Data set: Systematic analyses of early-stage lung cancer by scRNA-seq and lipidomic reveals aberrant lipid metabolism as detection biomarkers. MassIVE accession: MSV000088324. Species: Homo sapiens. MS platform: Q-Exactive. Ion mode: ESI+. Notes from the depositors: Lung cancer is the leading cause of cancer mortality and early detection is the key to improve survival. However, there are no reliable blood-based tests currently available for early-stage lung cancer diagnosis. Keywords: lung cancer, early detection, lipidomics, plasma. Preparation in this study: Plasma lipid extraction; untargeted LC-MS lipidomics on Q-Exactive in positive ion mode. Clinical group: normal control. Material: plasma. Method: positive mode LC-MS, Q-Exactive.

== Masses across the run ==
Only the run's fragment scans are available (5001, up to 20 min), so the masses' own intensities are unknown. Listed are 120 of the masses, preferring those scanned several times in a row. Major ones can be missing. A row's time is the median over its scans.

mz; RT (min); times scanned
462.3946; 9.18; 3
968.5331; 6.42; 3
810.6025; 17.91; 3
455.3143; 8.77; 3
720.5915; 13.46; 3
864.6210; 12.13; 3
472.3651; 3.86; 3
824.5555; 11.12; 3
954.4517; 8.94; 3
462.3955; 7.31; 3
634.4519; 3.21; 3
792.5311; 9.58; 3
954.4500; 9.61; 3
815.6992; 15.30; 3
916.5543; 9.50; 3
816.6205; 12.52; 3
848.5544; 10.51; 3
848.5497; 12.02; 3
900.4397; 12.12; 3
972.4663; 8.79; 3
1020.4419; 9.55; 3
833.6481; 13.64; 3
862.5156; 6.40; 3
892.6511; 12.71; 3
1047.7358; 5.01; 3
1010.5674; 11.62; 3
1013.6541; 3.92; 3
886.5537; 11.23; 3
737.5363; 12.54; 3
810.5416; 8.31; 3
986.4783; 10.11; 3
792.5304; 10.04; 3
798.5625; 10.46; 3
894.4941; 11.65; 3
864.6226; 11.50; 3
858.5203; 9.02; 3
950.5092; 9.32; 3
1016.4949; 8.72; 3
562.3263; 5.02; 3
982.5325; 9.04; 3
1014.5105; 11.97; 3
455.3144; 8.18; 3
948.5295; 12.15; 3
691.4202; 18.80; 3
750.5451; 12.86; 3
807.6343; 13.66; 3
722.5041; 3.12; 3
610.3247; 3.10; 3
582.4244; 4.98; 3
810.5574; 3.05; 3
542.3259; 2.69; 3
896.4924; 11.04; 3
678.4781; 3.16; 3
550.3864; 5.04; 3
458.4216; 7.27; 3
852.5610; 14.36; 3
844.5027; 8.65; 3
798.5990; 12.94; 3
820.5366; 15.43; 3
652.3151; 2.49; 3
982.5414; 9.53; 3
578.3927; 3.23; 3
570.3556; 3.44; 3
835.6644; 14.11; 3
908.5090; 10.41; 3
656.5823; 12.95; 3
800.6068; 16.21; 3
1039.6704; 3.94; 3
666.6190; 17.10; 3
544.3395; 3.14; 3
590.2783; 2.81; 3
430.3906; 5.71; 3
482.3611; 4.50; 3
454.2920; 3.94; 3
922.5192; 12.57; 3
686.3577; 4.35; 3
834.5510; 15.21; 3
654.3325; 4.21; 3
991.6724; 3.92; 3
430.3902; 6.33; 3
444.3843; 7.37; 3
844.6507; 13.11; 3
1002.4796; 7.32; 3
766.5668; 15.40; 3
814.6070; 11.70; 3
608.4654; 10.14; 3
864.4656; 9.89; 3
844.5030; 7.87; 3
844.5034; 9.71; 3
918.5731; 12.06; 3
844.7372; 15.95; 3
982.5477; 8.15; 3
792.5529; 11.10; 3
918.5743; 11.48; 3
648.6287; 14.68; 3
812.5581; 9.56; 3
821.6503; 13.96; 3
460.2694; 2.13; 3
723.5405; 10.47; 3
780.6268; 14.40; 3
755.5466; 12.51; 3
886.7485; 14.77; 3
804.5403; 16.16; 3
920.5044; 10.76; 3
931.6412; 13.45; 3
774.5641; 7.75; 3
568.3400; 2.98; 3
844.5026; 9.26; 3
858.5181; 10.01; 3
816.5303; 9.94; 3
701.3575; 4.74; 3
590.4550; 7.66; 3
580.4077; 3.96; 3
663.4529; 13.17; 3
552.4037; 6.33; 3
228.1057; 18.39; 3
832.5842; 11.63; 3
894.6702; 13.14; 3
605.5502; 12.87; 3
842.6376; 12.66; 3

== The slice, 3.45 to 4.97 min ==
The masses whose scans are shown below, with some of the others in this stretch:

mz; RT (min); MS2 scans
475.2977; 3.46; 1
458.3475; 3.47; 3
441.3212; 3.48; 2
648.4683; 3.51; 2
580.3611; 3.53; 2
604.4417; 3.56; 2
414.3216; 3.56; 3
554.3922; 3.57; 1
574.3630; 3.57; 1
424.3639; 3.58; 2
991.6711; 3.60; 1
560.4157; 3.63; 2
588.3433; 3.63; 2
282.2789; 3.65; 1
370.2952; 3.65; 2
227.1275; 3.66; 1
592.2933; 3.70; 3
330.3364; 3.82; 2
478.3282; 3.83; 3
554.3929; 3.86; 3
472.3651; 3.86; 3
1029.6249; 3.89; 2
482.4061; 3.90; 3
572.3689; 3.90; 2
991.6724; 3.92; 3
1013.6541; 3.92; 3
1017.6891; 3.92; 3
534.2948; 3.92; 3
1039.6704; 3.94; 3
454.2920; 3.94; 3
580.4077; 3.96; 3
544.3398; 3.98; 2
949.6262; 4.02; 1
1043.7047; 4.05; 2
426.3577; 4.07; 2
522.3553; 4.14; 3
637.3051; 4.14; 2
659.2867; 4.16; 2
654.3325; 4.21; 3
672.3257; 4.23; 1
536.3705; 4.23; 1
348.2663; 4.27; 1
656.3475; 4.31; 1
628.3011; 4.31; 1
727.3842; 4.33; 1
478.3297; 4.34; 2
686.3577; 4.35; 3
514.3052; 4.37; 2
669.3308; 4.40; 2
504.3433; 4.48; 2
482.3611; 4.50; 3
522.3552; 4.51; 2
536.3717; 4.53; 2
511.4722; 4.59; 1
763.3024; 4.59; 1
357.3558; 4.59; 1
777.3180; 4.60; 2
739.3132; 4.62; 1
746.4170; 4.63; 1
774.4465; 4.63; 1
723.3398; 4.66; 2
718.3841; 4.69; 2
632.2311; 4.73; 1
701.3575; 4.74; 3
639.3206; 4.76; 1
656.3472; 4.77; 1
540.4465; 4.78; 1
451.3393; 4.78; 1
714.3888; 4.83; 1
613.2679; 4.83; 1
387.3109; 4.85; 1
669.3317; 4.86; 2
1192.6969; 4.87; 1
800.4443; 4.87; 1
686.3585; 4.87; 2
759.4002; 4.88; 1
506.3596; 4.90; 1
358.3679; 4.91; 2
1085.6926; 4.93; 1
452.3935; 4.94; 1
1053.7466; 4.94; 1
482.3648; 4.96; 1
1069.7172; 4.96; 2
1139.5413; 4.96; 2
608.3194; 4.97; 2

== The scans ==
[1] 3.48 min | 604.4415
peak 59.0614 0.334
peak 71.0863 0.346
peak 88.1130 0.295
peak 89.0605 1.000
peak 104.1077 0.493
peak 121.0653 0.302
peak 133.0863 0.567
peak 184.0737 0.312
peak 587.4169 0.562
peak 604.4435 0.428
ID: Neutral losses: NH3 to 587.4169. By mass alone: 104.1077 C5H14NO+, 89.0605 C4H9O2+, 88.1130 C5H14N+, 71.0863 C5H11+, 59.0614 C2H7N2+. Formula: undetermined. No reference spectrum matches.

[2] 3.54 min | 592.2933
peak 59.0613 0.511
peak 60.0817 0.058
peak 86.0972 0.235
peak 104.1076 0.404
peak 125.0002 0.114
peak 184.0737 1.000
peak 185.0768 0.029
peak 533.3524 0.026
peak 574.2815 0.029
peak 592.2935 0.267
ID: By mass alone: 104.1076 C5H14NO+, 86.0972 C5H12N+, 60.0817 C3H10N+, 59.0613 C2H7N2+. Formula: undetermined. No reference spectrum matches.

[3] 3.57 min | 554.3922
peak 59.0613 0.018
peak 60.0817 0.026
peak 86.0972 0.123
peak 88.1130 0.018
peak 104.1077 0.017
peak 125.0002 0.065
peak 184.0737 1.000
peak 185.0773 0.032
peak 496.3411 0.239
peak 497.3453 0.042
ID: C26H57N3O7P+; most likely C26H53N2O7P as [M+NH4]+. No structure assigned.
Fragment ions:
  m/z 496.3411 C24H51NO7P+ (C2H6N2 lost)
  m/z 125.0002 C2H6O4P+
  m/z 86.0972 C5H12N+

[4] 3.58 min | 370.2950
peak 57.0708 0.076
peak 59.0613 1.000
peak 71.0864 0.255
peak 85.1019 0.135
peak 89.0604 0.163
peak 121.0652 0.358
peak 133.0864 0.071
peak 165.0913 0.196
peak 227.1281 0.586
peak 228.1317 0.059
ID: C21H40NO4+; most likely C21H36O4 as [M+NH4]+. No structure assigned.
Fragment ions:
  m/z 227.1281 C12H19O4+
  m/z 165.0913 C10H13O2+
  m/z 121.0652 C8H9O+
  m/z 85.1019 C6H13+
  m/z 71.0864 C5H11+
  m/z 57.0708 C4H9+
Ranked candidates for C21H36O4 [M+NH4]+:
  CCCCCCC(C)(C)c1ccc(OCCOCCOCCO)cc1, p=0.23
  CCCCCC(C)(CC)c1ccc(OCCOCCOCCO)cc1, p=0.04
  other, p=0.73

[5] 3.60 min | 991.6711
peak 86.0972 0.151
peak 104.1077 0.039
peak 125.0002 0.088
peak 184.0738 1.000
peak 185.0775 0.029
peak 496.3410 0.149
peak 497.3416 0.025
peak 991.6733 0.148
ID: Best ion formula, uncertain: C48H101N2O14P2+.
Fragment ions:
  m/z 991.6733 C48H101N2O14P2+ (precursor)
  m/z 496.3410 C24H51NO7P+
  m/z 125.0002 C2H6O4P+
  m/z 86.0972 C5H12N+

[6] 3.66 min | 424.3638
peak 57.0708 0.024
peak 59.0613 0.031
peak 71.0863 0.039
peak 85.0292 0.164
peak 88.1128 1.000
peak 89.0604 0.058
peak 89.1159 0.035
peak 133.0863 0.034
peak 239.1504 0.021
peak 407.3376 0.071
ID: Best ion formula, uncertain: C22H50NO6+. Likely class: Organooxygen compounds.
Fragment ions:
  m/z 407.3376 C22H47O6+ (NH3 lost)
  m/z 85.0292 C4H5O2+

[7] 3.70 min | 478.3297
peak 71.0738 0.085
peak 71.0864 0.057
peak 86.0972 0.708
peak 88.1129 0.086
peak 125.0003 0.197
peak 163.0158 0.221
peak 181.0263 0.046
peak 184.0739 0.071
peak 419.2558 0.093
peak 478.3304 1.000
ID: Likely the lipid LPC 16:0 (C24H50NO7P, [M+H-H2O]+).
Fragment ions:
  m/z 478.3304 C24H49NO6P+ (precursor)
  m/z 419.2558 C21H40O6P+ (C3H9N lost)
  m/z 181.0263 C5H10O5P+
  m/z 163.0158 C5H8O4P+
  m/z 125.0003 C2H6O4P+
  m/z 88.1129 C5H14N+
  m/z 86.0972 C5H12N+
  m/z 71.0864 C5H11+

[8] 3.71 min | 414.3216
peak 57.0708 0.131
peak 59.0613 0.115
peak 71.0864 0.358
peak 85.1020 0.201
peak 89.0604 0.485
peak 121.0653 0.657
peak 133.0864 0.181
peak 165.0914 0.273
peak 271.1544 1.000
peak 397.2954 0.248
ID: C23H44NO5+; most likely C23H40O5 as [M+NH4]+. No structure assigned.
Fragment ions:
  m/z 397.2954 C23H41O5+ (NH3 lost)
  m/z 271.1544 C14H23O5+
  m/z 165.0914 C10H13O2+
  m/z 121.0653 C8H9O+
  m/z 85.1020 C6H13+
  m/z 71.0864 C5H11+
  m/z 57.0708 C4H9+

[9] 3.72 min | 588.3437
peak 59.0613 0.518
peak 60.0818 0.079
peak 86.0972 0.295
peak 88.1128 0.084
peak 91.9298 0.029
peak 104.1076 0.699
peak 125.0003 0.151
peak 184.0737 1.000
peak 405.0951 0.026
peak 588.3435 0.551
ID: By mass alone: 104.1076 C5H14NO+, 88.1128 C5H14N+, 86.0972 C5H12N+, 60.0818 C3H10N+, 59.0613 C2H7N2+. Formula: undetermined. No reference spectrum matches.

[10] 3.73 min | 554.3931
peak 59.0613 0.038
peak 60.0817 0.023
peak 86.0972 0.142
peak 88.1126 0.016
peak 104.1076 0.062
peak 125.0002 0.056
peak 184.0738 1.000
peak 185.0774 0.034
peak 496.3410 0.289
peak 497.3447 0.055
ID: C26H57N3O7P+; most likely C26H53N2O7P as [M+NH4]+. No structure assigned.
Fragment ions:
  m/z 496.3410 C24H51NO7P+ (C2H6N2 lost)
  m/z 125.0002 C2H6O4P+
  m/z 104.1076 C5H14NO+
  m/z 86.0972 C5H12N+

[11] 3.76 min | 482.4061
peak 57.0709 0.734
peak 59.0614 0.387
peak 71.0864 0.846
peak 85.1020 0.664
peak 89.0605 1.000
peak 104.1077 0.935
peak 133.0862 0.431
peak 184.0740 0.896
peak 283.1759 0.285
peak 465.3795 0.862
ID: Neutral losses: NH3 to 465.3795. By mass alone: 104.1077 C5H14NO+, 89.0605 C4H9O2+, 85.1020 C6H13+, 71.0864 C5H11+, 59.0614 C2H7N2+, 57.0709 C4H9+. Formula: undetermined. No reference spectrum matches.

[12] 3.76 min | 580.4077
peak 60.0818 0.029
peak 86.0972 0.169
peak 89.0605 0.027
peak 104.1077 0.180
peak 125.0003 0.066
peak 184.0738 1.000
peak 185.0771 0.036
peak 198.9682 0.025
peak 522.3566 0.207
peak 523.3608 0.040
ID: Best ion formula, uncertain: C28H59N3O7P+.
Fragment ions:
  m/z 522.3566 C26H53NO7P+ (C2H6N2 lost)
  m/z 125.0003 C2H6O4P+
  m/z 104.1077 C5H14NO+
  m/z 86.0972 C5H12N+

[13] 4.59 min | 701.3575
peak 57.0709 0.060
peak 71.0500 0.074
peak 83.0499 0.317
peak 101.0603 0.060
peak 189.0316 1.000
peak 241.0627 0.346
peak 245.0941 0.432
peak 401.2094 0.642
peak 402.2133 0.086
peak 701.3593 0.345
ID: Best ion formula, uncertain: C35H59O10P2+.
Fragment ions:
  m/z 701.3593 C35H59O10P2+ (precursor)
  m/z 401.2094 C20H34O6P+
  m/z 245.0941 C11H18O4P+
  m/z 241.0627 C11H14O4P+
  m/z 189.0316 C7H10O4P+
  m/z 101.0603 C5H9O2+
  m/z 83.0499 C5H7O+
  m/z 71.0500 C4H7O+
  m/z 57.0709 C4H9+
Ranked candidates for C35H58O10P2 [M+H]+:
  COP(=O)(OCC(CO)(CO)COP(=O)(OC)Oc1ccc(C(C)(C)C)cc1C(C)(C)C)Oc1ccc(C(C)(C)C)cc1C(C)(C)C (in silico), p=0.14
  other, p=0.86

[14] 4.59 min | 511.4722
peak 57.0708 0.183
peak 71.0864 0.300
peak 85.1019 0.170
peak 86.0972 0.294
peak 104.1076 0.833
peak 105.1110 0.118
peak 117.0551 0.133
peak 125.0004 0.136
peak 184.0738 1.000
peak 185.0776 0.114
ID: By mass alone: 117.0551 C5H9O3+, 104.1076 C5H14NO+, 86.0972 C5H12N+, 85.1019 C6H13+, 71.0864 C5H11+, 57.0708 C4H9+. Formula: undetermined. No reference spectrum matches.

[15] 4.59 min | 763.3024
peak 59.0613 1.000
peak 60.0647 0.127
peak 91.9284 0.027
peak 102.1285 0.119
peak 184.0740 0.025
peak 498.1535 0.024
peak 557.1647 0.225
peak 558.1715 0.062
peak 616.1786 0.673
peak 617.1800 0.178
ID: By mass alone: 102.1285 C6H16N+, 59.0613 C2H7N2+. Formula: undetermined. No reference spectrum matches.

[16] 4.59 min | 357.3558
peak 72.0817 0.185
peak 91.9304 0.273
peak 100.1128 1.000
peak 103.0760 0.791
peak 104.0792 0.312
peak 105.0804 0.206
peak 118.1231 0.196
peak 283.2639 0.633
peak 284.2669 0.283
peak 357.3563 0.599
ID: By mass alone: 118.1231 C6H16NO+, 100.1128 C6H14N+, 72.0817 C4H10N+. Formula: undetermined. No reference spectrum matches.

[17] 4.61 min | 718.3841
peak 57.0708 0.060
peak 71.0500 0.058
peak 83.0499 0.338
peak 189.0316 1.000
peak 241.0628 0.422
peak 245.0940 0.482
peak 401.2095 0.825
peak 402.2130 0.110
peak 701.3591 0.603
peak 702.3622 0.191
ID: C35H62NO10P2+; most likely C35H58O10P2 as [M+NH4]+. No structure assigned.
Fragment ions:
  m/z 701.3591 C35H59O10P2+ (NH3 lost)
  m/z 401.2095 C20H34O6P+
  m/z 245.0940 C11H18O4P+
  m/z 241.0628 C11H14O4P+
  m/z 189.0316 C7H10O4P+
  m/z 83.0499 C5H7O+
  m/z 71.0500 C4H7O+
  m/z 57.0708 C4H9+
Ranked candidates for C35H58O10P2 [M+NH4]+:
  COP(=O)(OCC(CO)(CO)COP(=O)(OC)Oc1ccc(C(C)(C)C)cc1C(C)(C)C)Oc1ccc(C(C)(C)C)cc1C(C)(C)C (in silico), p=0.13
  other, p=0.87

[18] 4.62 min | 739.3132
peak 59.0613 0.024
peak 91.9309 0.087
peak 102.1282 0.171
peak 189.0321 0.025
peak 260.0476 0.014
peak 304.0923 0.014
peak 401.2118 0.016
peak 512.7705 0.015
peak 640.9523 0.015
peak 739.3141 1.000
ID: Appears at about the same time as scan 17, and together they fit one molecule, C35H58O10P2, as [M+NH4]+ there and [M+K]+ here. The ion is then C35H58KO10P2+.

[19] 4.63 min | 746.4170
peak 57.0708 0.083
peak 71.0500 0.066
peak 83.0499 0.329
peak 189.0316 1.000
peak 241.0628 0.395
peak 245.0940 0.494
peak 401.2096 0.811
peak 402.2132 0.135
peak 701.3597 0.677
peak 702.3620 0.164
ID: Neutral losses: C2H7N to 701.3597. By mass alone: 57.0708 C4H9+. Formula: undetermined. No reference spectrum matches.

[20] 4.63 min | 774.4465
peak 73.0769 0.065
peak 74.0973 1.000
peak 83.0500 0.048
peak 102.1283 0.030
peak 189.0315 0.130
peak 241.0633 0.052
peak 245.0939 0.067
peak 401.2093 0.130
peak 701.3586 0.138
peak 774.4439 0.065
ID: By mass alone: 74.0973 C4H12N+, 73.0769 C3H9N2+. Formula: undetermined. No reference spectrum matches.

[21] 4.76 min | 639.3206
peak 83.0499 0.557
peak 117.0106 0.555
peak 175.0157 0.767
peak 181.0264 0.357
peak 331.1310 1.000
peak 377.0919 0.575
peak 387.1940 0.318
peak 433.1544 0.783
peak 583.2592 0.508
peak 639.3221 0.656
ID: Neutral losses: C4H8 to 583.2592. Formula: undetermined. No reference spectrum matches.

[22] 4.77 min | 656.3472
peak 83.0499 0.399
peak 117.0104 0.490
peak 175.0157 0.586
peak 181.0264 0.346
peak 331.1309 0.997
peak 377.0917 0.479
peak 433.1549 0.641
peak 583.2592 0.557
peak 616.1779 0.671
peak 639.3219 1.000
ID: Neutral losses: NH3 to 639.3219. Formula: undetermined. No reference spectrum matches.

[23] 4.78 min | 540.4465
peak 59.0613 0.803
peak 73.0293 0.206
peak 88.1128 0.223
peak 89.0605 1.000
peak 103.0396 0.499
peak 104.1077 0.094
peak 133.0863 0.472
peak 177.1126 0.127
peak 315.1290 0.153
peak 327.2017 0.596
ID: Best ion formula, uncertain: C28H62NO8+.
Fragment ions:
  m/z 327.2017 C14H31O8+
  m/z 103.0396 C4H7O3+
  m/z 73.0293 C3H5O2+

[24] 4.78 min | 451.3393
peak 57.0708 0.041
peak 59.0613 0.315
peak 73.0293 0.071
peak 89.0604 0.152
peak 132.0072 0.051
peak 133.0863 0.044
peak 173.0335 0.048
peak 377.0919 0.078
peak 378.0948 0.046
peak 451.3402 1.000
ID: By mass alone: 89.0604 C4H9O2+, 73.0293 C3H5O2+, 59.0613 C2H7N2+, 57.0708 C4H9+. Ranked ion formulas (unconfirmed): C22H47N2O7+, score 0.11. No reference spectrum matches.

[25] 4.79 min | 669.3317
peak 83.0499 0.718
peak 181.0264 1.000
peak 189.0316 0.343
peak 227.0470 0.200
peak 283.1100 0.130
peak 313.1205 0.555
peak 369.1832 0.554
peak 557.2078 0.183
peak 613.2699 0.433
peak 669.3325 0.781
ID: C34H55O9P2+; most likely C34H54O9P2 as [M+H]+. No structure assigned.
Fragment ions:
  m/z 669.3325 C34H55O9P2+ (precursor)
  m/z 613.2699 C30H47O9P2+ (C4H8 lost)
  m/z 557.2078 C26H39O9P2+
  m/z 369.1832 C19H30O5P+
  m/z 313.1205 C15H22O5P+
  m/z 283.1100 C14H20O4P+
  m/z 227.0470 C10H12O4P+
  m/z 189.0316 C7H10O4P+
  m/z 181.0264 C5H10O5P+
  m/z 83.0499 C5H7O+
Ranked candidates for C34H54O9P2 [M+H]+:
  COP(=O)(OCC1(CO)COP(=O)(Oc2ccc(C(C)(C)C)cc2C(C)(C)C)OC1)Oc1ccc(C(C)(C)C)cc1C(C)(C)C (in silico), p=0.19
  other, p=0.81

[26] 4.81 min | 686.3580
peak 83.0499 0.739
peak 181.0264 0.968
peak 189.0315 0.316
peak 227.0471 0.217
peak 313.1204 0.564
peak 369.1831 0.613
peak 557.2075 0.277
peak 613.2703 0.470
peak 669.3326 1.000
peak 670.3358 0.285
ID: Comes out with scan 25, and the two masses fit one molecule, C34H54O9P2, as [M+H]+ there and [M+NH4]+ here. That would make the ion C34H58NO9P2+.
Fragment ions:
  m/z 669.3326 C34H55O9P2+ (NH3 lost)
  m/z 613.2703 C30H47O9P2+ (C4H11N lost)
  m/z 557.2075 C26H39O9P2+
  m/z 369.1831 C19H30O5P+
  m/z 313.1204 C15H22O5P+
  m/z 227.0471 C10H12O4P+
  m/z 189.0315 C7H10O4P+
  m/z 181.0264 C5H10O5P+
  m/z 83.0499 C5H7O+

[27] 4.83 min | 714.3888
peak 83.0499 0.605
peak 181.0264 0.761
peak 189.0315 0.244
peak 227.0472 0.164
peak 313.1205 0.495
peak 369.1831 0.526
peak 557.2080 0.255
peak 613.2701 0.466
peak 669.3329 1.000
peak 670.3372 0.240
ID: Neutral losses: C2H7N to 669.3329. Formula: undetermined. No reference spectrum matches.

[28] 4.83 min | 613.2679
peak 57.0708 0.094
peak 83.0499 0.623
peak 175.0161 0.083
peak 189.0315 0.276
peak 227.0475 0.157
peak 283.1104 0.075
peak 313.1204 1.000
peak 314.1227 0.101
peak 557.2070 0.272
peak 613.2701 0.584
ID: Neutral losses: C4H8 to 557.2070. By mass alone: 57.0708 C4H9+. Formula: undetermined. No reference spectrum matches.

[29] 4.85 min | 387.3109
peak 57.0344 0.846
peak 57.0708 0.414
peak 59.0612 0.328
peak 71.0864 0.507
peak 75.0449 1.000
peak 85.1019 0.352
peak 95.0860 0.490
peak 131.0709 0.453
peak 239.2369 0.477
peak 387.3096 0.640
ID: C22H43O5+; most likely C22H42O5 as [M+H]+. No structure assigned.
Fragment ions:
  m/z 387.3096 C22H43O5+ (precursor)
  m/z 239.2369 C16H31O+
  m/z 131.0709 C6H11O3+
  m/z 95.0860 C7H11+
  m/z 85.1019 C6H13+
  m/z 75.0449 C3H7O2+
  m/z 71.0864 C5H11+
  m/z 57.0708 C4H9+
  m/z 57.0344 C3H5O+

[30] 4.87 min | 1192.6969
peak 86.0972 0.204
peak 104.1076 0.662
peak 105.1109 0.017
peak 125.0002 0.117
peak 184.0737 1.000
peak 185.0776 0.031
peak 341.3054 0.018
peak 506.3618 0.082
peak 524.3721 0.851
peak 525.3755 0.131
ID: By mass alone: 104.1076 C5H14NO+, 86.0972 C5H12N+. Formula: undetermined. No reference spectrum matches.

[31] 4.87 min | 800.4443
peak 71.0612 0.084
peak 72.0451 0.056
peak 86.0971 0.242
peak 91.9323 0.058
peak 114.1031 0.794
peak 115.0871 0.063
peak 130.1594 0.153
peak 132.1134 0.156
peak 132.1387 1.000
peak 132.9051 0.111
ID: By mass alone: 132.1387 C7H18NO+, 132.1134 C5H14N3O+, 130.1594 C8H20N+, 115.0871 C5H11N2O+, 86.0971 C5H12N+, 72.0451 C3H6NO+, 71.0612 C3H7N2+. Formula: undetermined. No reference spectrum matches.

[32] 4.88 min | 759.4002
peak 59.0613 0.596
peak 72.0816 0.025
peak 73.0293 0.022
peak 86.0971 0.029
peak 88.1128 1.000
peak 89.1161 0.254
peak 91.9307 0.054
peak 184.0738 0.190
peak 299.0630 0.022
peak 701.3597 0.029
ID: By mass alone: 88.1128 C5H14N+, 59.0613 C2H7N2+. Formula: undetermined. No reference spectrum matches.

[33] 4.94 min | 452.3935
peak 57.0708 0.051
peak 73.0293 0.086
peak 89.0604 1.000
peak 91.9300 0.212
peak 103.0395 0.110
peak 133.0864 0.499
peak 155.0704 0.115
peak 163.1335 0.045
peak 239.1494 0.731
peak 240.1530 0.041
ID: Tentatively CCCCCCCCCCCCCCOCCOCCOCCOCCOCCO or a related isomer (C24H50O6, [M+NH4]+). Likely class: Organooxygen compounds.
Fragment ions:
  m/z 239.1494 C10H23O6+
  m/z 163.1335 C8H19O3+
  m/z 155.0704 C8H11O3+
  m/z 103.0395 C4H7O3+
  m/z 73.0293 C3H5O2+
  m/z 57.0708 C4H9+

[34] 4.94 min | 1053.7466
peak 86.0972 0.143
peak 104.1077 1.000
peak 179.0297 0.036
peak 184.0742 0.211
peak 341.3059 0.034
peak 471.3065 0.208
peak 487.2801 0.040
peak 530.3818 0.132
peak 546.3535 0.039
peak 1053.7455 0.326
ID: By mass alone: 104.1077 C5H14NO+, 86.0972 C5H12N+. Formula: undetermined. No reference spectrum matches.

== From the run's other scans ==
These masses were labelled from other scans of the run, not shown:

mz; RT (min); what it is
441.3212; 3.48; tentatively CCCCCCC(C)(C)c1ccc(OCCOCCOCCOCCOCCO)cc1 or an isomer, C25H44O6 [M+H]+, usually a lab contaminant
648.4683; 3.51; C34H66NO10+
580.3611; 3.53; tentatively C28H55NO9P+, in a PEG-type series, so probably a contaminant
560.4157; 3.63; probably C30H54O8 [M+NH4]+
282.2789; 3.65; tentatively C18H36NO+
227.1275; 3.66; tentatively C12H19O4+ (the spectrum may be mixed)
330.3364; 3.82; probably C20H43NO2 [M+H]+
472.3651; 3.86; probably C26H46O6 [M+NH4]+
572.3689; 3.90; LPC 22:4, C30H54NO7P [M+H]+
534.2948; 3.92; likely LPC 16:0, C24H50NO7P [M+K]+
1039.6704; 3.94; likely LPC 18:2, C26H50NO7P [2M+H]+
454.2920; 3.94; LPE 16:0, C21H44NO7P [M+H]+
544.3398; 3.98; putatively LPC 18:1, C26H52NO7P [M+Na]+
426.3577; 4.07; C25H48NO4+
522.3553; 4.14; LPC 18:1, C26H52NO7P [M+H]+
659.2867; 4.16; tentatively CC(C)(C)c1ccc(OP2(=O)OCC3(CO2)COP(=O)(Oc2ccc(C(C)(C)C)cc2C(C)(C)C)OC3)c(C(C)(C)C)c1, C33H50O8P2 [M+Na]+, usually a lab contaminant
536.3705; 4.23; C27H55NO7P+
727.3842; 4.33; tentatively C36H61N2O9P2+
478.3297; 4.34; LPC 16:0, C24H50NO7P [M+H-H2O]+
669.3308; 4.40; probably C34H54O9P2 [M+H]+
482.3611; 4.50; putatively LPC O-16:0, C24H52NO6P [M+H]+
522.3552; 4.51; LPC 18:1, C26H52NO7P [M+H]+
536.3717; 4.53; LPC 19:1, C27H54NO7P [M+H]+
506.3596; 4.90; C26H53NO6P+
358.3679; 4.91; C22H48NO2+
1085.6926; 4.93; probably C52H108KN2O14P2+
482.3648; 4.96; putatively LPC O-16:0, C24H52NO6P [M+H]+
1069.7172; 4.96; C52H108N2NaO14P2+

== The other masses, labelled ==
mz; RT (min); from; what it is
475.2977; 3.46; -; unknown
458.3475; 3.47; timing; probably [M+NH4]+ of the molecule that gives 441.3212 (tentatively CCCCCCC(C)(C)c1ccc(OCCOCCOCCOCCOCCO)cc1 or an isomer), usually a lab contaminant
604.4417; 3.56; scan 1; unknown
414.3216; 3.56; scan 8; probably C23H40O5 [M+NH4]+, in a PEG-type series, so probably a contaminant
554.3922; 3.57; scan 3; probably C26H53N2O7P [M+NH4]+
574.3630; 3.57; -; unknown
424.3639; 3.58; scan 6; tentatively C22H50NO6+
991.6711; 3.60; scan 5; tentatively C48H101N2O14P2+
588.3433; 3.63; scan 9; unknown
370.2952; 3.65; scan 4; probably C21H36O4 [M+NH4]+, in a PEG-type series, so probably a contaminant
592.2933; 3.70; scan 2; unknown
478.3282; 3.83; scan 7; likely LPC 16:0, C24H50NO7P [M+H-H2O]+
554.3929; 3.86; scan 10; probably C26H53N2O7P [M+NH4]+
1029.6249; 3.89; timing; probably [2M+K]+ of the molecule that gives 534.2948 (likely LPC 16:0)
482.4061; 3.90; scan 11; unknown
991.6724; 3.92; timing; probably [2M+H]+ of the molecule that gives 534.2948 (likely LPC 16:0)
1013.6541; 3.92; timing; probably [2M+Na]+ of the molecule that gives 534.2948 (likely LPC 16:0)
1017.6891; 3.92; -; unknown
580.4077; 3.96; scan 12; tentatively C28H59N3O7P+
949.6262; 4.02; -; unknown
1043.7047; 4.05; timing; probably [2M+H]+ of the molecule that gives 544.3398 (putatively LPC 18:1)
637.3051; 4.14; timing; probably [M+H]+ of the molecule that gives 659.2867 (C33H50O8P2), usually a lab contaminant
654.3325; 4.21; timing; probably [M+NH4]+ of the molecule that gives 659.2867 (C33H50O8P2), usually a lab contaminant
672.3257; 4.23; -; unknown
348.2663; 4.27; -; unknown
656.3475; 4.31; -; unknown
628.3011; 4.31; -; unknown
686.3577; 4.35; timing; probably [M+NH4]+ of the molecule that gives 669.3308 (C34H54O9P2)
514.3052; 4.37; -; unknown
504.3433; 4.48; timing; probably [M+Na]+ of the molecule that gives 482.3611 (putatively LPC O-16:0)
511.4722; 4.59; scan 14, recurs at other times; unknown (perhaps background, or a peak's tail)
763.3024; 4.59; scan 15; unknown
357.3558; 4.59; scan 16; unknown
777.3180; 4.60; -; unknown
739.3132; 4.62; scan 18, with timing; probably [M+K]+ of the molecule that gives 718.3841 (C35H58O10P2)
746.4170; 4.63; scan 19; unknown
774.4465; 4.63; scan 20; unknown
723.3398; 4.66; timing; probably [M+Na]+ of the molecule that gives 718.3841 (C35H58O10P2)
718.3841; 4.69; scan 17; probably C35H58O10P2 [M+NH4]+
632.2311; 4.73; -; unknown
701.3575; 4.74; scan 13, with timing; probably [M+H]+ of the molecule that gives 718.3841 (C35H58O10P2)
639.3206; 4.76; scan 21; unknown
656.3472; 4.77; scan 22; unknown
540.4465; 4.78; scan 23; tentatively C28H62NO8+
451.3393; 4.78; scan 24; unknown
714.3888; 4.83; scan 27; unknown
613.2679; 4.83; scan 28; unknown
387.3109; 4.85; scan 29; probably C22H42O5 [M+H]+
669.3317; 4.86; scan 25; probably C34H54O9P2 [M+H]+
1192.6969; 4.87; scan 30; unknown
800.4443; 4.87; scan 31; unknown
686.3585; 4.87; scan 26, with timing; probably [M+NH4]+ of the molecule that gives 669.3317 (C34H54O9P2)
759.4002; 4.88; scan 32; unknown
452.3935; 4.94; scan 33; tentatively CCCCCCCCCCCCCCOCCOCCOCCOCCOCCO or an isomer, C24H50O6 [M+NH4]+, usually a lab contaminant
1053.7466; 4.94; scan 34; unknown
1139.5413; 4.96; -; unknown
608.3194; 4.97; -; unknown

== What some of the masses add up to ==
- At 3.48 min, 2 masses probably come from one molecule, tentatively CCCCCCC(C)(C)c1ccc(OCCOCCOCCOCCOCCO)cc1 or an isomer (C25H44O6), usually a lab contaminant: 441.3212 [M+H]+ and 458.3475 [M+NH4]+.
- At 3.92 min, 4 masses probably come from one molecule, likely LPC 16:0 (C24H50NO7P): 534.2948 [M+K]+, 991.6724 [2M+H]+, 1013.6541 [2M+Na]+ and 1029.6249 [2M+K]+.
- At 3.98 min, 2 masses probably come from one molecule, putatively LPC 18:1 (C26H52NO7P): 544.3398 [M+Na]+ and 1043.7047 [2M+H]+.
- At 4.16 min, 3 masses probably come from one molecule, tentatively CC(C)(C)c1ccc(OP2(=O)OCC3(CO2)COP(=O)(Oc2ccc(C(C)(C)C)cc2C(C)(C)C)OC3)c(C(C)(C)C)c1 (C33H50O8P2), usually a lab contaminant: 659.2867 [M+Na]+, 637.3051 [M+H]+ and 654.3325 [M+NH4]+.
- At 4.40 min, 2 masses probably come from one molecule, C34H54O9P2: 669.3308 [M+H]+ and 686.3577 [M+NH4]+.
- At 4.50 min, 2 masses probably come from one molecule, putatively LPC O-16:0 (C24H52NO6P): 482.3611 [M+H]+ and 504.3433 [M+Na]+.
- At 4.69 min, 4 masses probably come from one molecule, C35H58O10P2: 718.3841 [M+NH4]+, 701.3575 [M+H]+, 723.3398 [M+Na]+ and 739.3132 [M+K]+.
- At 4.86 min, 2 masses probably come from one molecule, C34H54O9P2: 669.3317 [M+H]+ and 686.3585 [M+NH4]+.